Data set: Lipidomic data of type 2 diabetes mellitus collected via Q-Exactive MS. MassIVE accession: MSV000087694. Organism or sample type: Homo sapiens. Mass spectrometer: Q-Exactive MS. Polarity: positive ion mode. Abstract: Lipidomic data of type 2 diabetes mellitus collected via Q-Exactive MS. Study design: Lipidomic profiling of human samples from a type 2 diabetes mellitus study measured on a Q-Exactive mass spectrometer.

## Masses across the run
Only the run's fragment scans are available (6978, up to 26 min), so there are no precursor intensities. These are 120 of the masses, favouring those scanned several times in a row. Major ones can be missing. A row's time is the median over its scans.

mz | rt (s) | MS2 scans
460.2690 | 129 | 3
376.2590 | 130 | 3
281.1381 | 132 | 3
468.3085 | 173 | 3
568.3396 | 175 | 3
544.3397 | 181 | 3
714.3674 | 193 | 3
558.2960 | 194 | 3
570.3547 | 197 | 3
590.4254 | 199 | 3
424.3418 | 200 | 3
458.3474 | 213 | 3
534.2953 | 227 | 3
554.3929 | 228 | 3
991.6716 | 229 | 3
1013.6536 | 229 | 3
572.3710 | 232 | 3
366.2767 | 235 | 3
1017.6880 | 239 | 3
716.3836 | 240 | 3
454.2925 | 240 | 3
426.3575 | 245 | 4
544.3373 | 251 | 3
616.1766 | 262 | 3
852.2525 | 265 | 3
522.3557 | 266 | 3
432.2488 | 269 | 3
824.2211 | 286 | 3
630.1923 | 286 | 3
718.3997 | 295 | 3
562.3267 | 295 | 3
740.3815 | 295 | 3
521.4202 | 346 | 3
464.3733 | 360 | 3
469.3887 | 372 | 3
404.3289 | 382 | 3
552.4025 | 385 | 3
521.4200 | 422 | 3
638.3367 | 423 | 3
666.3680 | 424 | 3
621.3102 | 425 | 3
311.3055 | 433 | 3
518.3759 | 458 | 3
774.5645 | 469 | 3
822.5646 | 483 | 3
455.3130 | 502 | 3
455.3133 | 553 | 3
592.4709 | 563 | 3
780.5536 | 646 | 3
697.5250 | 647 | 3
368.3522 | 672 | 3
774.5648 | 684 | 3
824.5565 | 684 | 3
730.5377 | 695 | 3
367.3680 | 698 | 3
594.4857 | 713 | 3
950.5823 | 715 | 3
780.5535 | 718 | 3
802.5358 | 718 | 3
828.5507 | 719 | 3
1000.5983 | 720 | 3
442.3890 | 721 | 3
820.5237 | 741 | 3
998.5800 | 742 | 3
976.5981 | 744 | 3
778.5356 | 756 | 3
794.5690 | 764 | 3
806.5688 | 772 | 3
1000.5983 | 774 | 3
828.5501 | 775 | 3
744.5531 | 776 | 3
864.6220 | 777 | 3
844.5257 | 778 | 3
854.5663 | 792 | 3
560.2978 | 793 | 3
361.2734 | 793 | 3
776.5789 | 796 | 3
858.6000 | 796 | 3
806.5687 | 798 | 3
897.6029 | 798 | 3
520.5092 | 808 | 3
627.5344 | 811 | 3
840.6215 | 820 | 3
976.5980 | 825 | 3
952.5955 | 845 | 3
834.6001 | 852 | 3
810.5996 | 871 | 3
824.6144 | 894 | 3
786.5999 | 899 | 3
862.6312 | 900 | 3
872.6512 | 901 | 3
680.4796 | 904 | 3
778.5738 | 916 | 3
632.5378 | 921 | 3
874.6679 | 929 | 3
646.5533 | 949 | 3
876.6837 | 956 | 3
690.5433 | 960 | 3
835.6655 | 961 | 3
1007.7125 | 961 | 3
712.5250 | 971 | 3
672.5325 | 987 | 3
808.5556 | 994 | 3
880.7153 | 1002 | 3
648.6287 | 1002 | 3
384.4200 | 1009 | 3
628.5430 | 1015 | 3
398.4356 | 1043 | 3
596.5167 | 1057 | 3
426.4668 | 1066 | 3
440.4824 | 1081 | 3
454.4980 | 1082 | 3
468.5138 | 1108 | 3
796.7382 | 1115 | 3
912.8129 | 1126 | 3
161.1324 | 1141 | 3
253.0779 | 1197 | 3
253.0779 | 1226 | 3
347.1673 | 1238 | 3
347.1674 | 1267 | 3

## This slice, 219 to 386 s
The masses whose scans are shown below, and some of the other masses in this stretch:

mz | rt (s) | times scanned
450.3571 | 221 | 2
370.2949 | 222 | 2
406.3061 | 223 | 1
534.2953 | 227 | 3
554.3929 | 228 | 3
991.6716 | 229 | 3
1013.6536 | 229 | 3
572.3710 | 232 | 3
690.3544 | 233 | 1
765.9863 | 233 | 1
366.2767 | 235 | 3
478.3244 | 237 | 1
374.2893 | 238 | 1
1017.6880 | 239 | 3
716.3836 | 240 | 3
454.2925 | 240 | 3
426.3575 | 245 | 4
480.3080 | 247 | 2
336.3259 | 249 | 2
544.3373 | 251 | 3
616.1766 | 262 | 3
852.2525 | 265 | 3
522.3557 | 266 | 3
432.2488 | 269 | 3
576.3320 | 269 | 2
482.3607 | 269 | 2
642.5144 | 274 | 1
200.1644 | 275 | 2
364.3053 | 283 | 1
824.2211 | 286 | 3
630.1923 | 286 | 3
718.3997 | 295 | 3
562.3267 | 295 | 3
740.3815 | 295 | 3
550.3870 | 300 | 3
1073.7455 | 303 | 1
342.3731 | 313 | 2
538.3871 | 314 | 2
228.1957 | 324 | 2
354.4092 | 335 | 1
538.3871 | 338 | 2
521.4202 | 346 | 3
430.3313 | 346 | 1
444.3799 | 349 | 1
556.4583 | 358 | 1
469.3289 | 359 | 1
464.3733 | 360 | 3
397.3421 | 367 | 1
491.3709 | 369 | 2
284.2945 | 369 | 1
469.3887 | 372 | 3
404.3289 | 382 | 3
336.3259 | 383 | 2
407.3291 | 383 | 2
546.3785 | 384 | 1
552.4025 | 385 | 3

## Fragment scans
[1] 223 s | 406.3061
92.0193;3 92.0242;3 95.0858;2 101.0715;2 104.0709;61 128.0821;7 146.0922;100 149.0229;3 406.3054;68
Low-mass fragments fit 128.0821 C5H10N3O+, 104.0709 C4H10NO2+.

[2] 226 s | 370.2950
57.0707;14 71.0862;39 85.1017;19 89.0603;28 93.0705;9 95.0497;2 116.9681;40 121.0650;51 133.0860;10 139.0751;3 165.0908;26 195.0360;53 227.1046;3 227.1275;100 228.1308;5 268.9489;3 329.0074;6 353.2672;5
Likely formula C21H36O4 ([M+NH4]+, ion C21H40NO4+).

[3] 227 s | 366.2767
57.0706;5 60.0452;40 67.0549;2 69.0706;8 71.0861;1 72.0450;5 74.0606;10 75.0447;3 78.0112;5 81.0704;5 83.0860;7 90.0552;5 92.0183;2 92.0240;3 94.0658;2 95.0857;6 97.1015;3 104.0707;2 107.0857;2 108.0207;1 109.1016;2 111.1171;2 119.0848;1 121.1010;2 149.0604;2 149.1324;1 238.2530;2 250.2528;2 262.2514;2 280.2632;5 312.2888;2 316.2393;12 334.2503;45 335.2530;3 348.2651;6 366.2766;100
Best ion formula, uncertain: C19H41ClNO3+.
Fragment ions: m/z 57.0706 C4H9+; m/z 60.0452 C2H6NO+; m/z 67.0549 C5H7+; m/z 69.0706 C5H9+; m/z 72.0450 C3H6NO+; m/z 74.0606 C3H8NO+; m/z 75.0447 C3H7O2+; m/z 78.0112 C2H5ClN+; m/z 81.0704 C6H9+; m/z 83.0860 C6H11+; m/z 90.0552 C3H8NO2+; m/z 94.0658 C6H8N+; m/z 95.0857 C7H11+; m/z 97.1015 C7H13+; m/z 104.0707 C4H10NO2+; m/z 107.0857 C8H11+; m/z 109.1016 C8H13+; m/z 121.1010 C9H13+; m/z 238.2530 C16H32N+; m/z 250.2528 C17H32N+; m/z 366.2766 C19H41ClNO3+ (precursor)

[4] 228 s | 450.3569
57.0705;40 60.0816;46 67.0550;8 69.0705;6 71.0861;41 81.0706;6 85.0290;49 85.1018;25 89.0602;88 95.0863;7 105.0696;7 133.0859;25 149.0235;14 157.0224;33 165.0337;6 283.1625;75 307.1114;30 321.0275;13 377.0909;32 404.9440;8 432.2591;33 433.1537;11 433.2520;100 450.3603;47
Best ion formula, uncertain: C27H48NO4+. A better scan would help confirm this.
Fragment ions: m/z 57.0705 C4H9+; m/z 60.0816 C3H10N+; m/z 67.0550 C5H7+; m/z 69.0705 C5H9+; m/z 71.0861 C5H11+; m/z 81.0706 C6H9+; m/z 85.0290 C4H5O2+; m/z 85.1018 C6H13+; m/z 95.0863 C7H11+; m/z 105.0696 C8H9+; m/z 149.0235 C8H5O3+; m/z 450.3603 C27H48NO4+ (precursor)

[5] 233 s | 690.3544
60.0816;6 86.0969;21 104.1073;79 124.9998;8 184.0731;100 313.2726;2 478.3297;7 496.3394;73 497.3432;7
Low-mass fragments fit 104.1073 C5H14NO+, 86.0969 C5H12N+.

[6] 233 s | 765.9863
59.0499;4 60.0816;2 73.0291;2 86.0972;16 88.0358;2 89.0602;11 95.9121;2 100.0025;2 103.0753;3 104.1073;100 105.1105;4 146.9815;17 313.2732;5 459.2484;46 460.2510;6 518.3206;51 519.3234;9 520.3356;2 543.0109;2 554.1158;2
Low-mass fragments fit 104.1073 C5H14NO+, 89.0602 C4H9O2+.

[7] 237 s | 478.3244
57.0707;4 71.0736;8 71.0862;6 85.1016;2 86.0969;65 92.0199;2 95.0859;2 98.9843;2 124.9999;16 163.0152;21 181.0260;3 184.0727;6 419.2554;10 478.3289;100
Low-mass fragments fit 86.0969 C5H12N+, 71.0862 C5H11+.

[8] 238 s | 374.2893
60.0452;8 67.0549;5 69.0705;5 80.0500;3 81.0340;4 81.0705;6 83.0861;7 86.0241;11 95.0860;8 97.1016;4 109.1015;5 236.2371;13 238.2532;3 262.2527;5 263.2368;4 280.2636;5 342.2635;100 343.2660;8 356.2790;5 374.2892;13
Likely formula C20H39NO5 ([M+H]+, ion C20H40NO5+).

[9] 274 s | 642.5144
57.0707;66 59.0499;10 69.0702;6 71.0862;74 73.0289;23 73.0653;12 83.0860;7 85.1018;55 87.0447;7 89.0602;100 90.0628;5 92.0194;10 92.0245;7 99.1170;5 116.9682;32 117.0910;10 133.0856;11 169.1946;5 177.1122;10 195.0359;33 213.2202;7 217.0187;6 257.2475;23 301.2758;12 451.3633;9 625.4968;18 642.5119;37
Likely formula C33H68O10 ([M+NH4]+, ion C33H72NO10+). Likely class: Organooxygen compounds.
Fragment ions: m/z 57.0707 C4H9+; m/z 59.0499 C3H7O+; m/z 69.0702 C5H9+; m/z 71.0862 C5H11+; m/z 73.0289 C3H5O2+; m/z 73.0653 C4H9O+; m/z 83.0860 C6H11+; m/z 85.1018 C6H13+; m/z 87.0447 C4H7O2+; m/z 89.0602 C4H9O2+; m/z 99.1170 C7H15+; m/z 117.0910 C6H13O2+; m/z 133.0856 C6H13O3+; m/z 177.1122 C8H17O4+; m/z 257.2475 C16H33O2+; m/z 451.3633 C24H51O7+; m/z 642.5119 C33H72NO10+ (precursor)
Structure candidates for C33H68O10 [M+NH4]+, most likely first: 0.11 CCCCCCCCCCCCOCCOCCOCCOCCOCCOCCOCCOCCOCCOC(C)C; 0.08 CCCCCCCCCCCCCCCOCCOCCOCCOCCOCCOCCOCCOCCOCCO; 0.06 CCCCCCCCCCCCOCC(C)OCC(C)OCC(C)OCCOCCOCCOCCOCCOCCO; 0.04 CCCCCCCCCCCCOCCOCCOCCOCCOCCOCCOCCCCCOCCOCCO (in silico); 0.71 other

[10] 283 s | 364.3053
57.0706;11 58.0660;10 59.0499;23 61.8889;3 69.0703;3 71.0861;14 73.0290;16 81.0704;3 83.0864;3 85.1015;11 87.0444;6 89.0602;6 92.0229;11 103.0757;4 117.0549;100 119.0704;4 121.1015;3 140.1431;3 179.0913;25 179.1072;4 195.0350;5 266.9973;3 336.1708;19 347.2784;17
Best ion formula, uncertain: C19H42NO5+.
Fragment ions: m/z 57.0706 C4H9+; m/z 58.0660 C3H8N+; m/z 59.0499 C3H7O+; m/z 71.0861 C5H11+; m/z 73.0290 C3H5O2+; m/z 85.1015 C6H13+; m/z 87.0444 C4H7O2+; m/z 103.0757 C5H11O2+; m/z 117.0549 C5H9O3+; m/z 119.0704 C5H11O3+; m/z 179.0913 C7H15O5+

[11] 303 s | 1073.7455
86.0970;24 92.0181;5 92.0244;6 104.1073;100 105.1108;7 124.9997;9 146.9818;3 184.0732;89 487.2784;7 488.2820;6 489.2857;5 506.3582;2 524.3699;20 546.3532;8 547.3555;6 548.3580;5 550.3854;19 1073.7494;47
Low-mass fragments fit 104.1073 C5H14NO+, 92.0244 C4H2N3+, 86.0970 C5H12N+.

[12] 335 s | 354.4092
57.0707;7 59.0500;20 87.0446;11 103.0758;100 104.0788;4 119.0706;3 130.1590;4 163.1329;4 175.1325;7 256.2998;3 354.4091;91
Best ion formula, uncertain: C24H52N+. A better scan would help confirm this. Some main peaks are unassigned, so the spectrum may be mixed.

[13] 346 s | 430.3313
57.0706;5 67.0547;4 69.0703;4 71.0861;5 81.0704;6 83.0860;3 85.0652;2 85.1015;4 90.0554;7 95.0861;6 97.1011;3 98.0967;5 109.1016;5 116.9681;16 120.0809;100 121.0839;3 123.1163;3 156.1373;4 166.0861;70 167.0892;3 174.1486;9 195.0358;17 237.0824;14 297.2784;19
A weak lead: FA 18:1 amide of phenylalanine, C27H43NO3, [M+H]+.
Fragment ions: m/z 57.0706 C4H9+; m/z 69.0703 C5H9+; m/z 71.0861 C5H11+; m/z 81.0704 C6H9+; m/z 90.0554 C3H8NO2+; m/z 95.0861 C7H11+; m/z 98.0967 C6H12N+; m/z 109.1016 C8H13+; m/z 120.0809 C8H10N+; m/z 166.0861 C9H12NO2+; m/z 174.1486 C9H20NO2+

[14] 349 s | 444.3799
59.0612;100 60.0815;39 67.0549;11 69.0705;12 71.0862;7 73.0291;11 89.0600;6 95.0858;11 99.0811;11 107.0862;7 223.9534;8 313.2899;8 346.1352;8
Low-mass fragments fit 107.0862 C8H11+, 99.0811 C6H11O+, 95.0858 C7H11+, 89.0600 C4H9O2+, 73.0291 C3H5O2+, 71.0862 C5H11+, 69.0705 C5H9+, 67.0549 C5H7+.

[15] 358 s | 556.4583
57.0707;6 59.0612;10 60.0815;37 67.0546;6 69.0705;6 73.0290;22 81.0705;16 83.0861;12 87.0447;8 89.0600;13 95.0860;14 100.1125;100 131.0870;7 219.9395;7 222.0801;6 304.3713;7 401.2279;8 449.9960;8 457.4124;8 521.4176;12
Low-mass fragments fit 100.1125 C6H14N+, 95.0860 C7H11+, 89.0600 C4H9O2+, 87.0447 C4H7O2+, 83.0861 C6H11+, 81.0705 C6H9+, 73.0290 C3H5O2+, 69.0705 C5H9+, 67.0546 C5H7+.

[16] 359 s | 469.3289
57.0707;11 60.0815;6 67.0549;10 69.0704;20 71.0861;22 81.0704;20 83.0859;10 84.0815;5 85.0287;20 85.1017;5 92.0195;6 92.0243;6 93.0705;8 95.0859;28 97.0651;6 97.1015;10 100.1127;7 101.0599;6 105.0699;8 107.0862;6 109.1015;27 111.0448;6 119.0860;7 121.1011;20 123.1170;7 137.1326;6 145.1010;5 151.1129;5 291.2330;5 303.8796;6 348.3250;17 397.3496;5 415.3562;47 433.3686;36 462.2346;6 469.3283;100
Low-mass fragments fit 137.1326 C10H17+, 123.1170 C9H15+, 121.1011 C9H13+, 119.0860 C9H11+, 111.0448 C6H7O2+, 109.1015 C8H13+, 107.0862 C8H11+, 105.0699 C8H9+, 101.0599 C5H9O2+, 100.1127 C6H14N+, 97.1015 C7H13+, 97.0651 C6H9O+, 95.0859 C7H11+, 93.0705 C7H9+, 92.0243 C4H2N3+, 85.1017 C6H13+, 85.0287 C4H5O2+, 84.0815 C5H10N+, 83.0859 C6H11+, 81.0704 C6H9+, 71.0861 C5H11+, 69.0704 C5H9+, 67.0549 C5H7+.

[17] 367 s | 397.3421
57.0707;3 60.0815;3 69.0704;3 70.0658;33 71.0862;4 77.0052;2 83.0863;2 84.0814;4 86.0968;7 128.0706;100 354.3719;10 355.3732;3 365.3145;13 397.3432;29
Best ion formula, uncertain: C23H45N2O3+. Likely class: Carboxylic acids and derivatives.
Fragment ions: m/z 70.0658 C4H8N+; m/z 86.0968 C5H12N+; m/z 128.0706 C6H10NO2+; m/z 397.3432 C23H45N2O3+ (precursor)

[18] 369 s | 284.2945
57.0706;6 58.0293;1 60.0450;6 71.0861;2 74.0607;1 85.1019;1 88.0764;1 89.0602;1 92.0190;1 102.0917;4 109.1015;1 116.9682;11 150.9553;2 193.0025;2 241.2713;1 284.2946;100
Likely formula C18H37NO ([M+H]+, ion C18H38NO+).
Fragment ions: m/z 57.0706 C4H9+; m/z 58.0293 C2H4NO+; m/z 60.0450 C2H6NO+; m/z 71.0861 C5H11+; m/z 74.0607 C3H8NO+; m/z 85.1019 C6H13+; m/z 88.0764 C4H10NO+; m/z 102.0917 C5H12NO+; m/z 109.1015 C8H13+; m/z 284.2946 C18H38NO+ (precursor)
Structure candidates for C18H37NO [M+H]+, most likely first: 0.14 N-hexadecylacetamide, CCCCCCCCCCCCCCCCNC(C)=O; 0.86 other

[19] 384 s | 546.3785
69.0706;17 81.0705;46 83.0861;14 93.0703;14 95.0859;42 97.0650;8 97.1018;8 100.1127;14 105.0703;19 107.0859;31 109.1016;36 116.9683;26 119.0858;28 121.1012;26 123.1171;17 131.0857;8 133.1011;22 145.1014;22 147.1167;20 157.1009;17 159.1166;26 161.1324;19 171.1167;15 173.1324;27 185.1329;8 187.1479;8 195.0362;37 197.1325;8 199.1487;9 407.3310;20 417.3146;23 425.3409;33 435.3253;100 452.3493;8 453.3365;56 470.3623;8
Ion formula C32H52NO6+; adduct and structure open.
Fragment ions: m/z 69.0706 C5H9+; m/z 81.0705 C6H9+; m/z 83.0861 C6H11+; m/z 93.0703 C7H9+; m/z 95.0859 C7H11+; m/z 97.0650 C6H9O+; m/z 97.1018 C7H13+; m/z 105.0703 C8H9+; m/z 107.0859 C8H11+; m/z 109.1016 C8H13+; m/z 119.0858 C9H11+; m/z 121.1012 C9H13+; m/z 123.1171 C9H15+; m/z 131.0857 C10H11+; m/z 133.1011 C10H13+; m/z 145.1014 C11H13+; m/z 147.1167 C11H15+; m/z 157.1009 C12H13+; m/z 159.1166 C12H15+; m/z 161.1324 C12H17+; m/z 171.1167 C13H15+; m/z 173.1324 C13H17+; m/z 185.1329 C14H17+; m/z 187.1479 C14H19+; m/z 197.1325 C15H17+; m/z 199.1487 C15H19+; m/z 407.3310 C29H43O+; m/z 453.3365 C30H45O3+ (C2H7NO3 lost)

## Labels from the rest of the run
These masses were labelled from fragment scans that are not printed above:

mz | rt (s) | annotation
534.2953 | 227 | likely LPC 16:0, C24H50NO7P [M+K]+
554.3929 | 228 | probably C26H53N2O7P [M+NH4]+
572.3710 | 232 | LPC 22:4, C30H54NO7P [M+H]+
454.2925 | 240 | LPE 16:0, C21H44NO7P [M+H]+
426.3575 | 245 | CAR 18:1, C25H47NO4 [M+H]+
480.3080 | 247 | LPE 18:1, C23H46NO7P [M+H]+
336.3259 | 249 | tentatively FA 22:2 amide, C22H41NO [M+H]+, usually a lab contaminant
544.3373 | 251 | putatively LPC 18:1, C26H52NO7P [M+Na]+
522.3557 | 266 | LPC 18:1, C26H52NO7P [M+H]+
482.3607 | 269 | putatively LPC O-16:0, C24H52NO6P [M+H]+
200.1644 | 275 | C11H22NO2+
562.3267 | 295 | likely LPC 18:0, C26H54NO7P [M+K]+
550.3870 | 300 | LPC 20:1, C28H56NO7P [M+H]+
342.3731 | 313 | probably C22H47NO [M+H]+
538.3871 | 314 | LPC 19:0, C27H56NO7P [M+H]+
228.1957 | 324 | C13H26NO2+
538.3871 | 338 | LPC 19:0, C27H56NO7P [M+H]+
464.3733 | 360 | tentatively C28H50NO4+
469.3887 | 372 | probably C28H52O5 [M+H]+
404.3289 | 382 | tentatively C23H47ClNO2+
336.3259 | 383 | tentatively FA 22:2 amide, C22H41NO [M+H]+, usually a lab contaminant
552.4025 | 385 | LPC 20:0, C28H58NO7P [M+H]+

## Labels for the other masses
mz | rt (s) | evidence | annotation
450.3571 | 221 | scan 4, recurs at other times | tentatively C27H48NO4+ (perhaps background, or a peak's tail)
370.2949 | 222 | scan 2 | probably C21H36O4 [M+NH4]+, in a PEG-type series, so probably a contaminant
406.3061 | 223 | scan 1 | unknown
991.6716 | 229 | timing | probably [2M+H]+ of the molecule that gives 534.2953 (likely LPC 16:0)
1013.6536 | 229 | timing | probably [2M+Na]+ of the molecule that gives 534.2953 (likely LPC 16:0)
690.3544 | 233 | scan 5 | unknown
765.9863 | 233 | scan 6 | unknown
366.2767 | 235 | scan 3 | tentatively C19H41ClNO3+
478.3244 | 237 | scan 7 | unknown
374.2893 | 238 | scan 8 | probably C20H39NO5 [M+H]+
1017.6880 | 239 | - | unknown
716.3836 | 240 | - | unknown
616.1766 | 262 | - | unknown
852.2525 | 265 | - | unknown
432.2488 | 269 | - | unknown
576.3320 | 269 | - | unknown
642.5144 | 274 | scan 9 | probably C33H68O10 [M+NH4]+
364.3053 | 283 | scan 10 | tentatively C19H42NO5+
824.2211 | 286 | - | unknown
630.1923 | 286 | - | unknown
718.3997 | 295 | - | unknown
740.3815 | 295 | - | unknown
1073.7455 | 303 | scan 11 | unknown
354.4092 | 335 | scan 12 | tentatively C24H52N+ (the spectrum may be mixed)
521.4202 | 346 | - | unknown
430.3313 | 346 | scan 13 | tentatively FA 18:1 amide of phenylalanine, C27H43NO3 [M+H]+
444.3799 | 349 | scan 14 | unknown
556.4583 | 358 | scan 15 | unknown
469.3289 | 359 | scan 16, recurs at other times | unknown (perhaps background, or a peak's tail)
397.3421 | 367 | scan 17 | tentatively C23H45N2O3+
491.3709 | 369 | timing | probably [M+Na]+ of the molecule that gives 469.3887 (C28H52O5)
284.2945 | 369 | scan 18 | probably C18H37NO [M+H]+
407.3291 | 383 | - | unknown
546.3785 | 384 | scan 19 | C32H52NO6+

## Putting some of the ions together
- At 227 s, 3 masses probably come from one molecule, likely LPC 16:0 (C24H50NO7P): 534.2953 [M+K]+, 991.6716 [2M+H]+ and 1013.6536 [2M+Na]+.
- At 372 s, 2 masses probably come from one molecule, C28H52O5: 469.3887 [M+H]+ and 491.3709 [M+Na]+.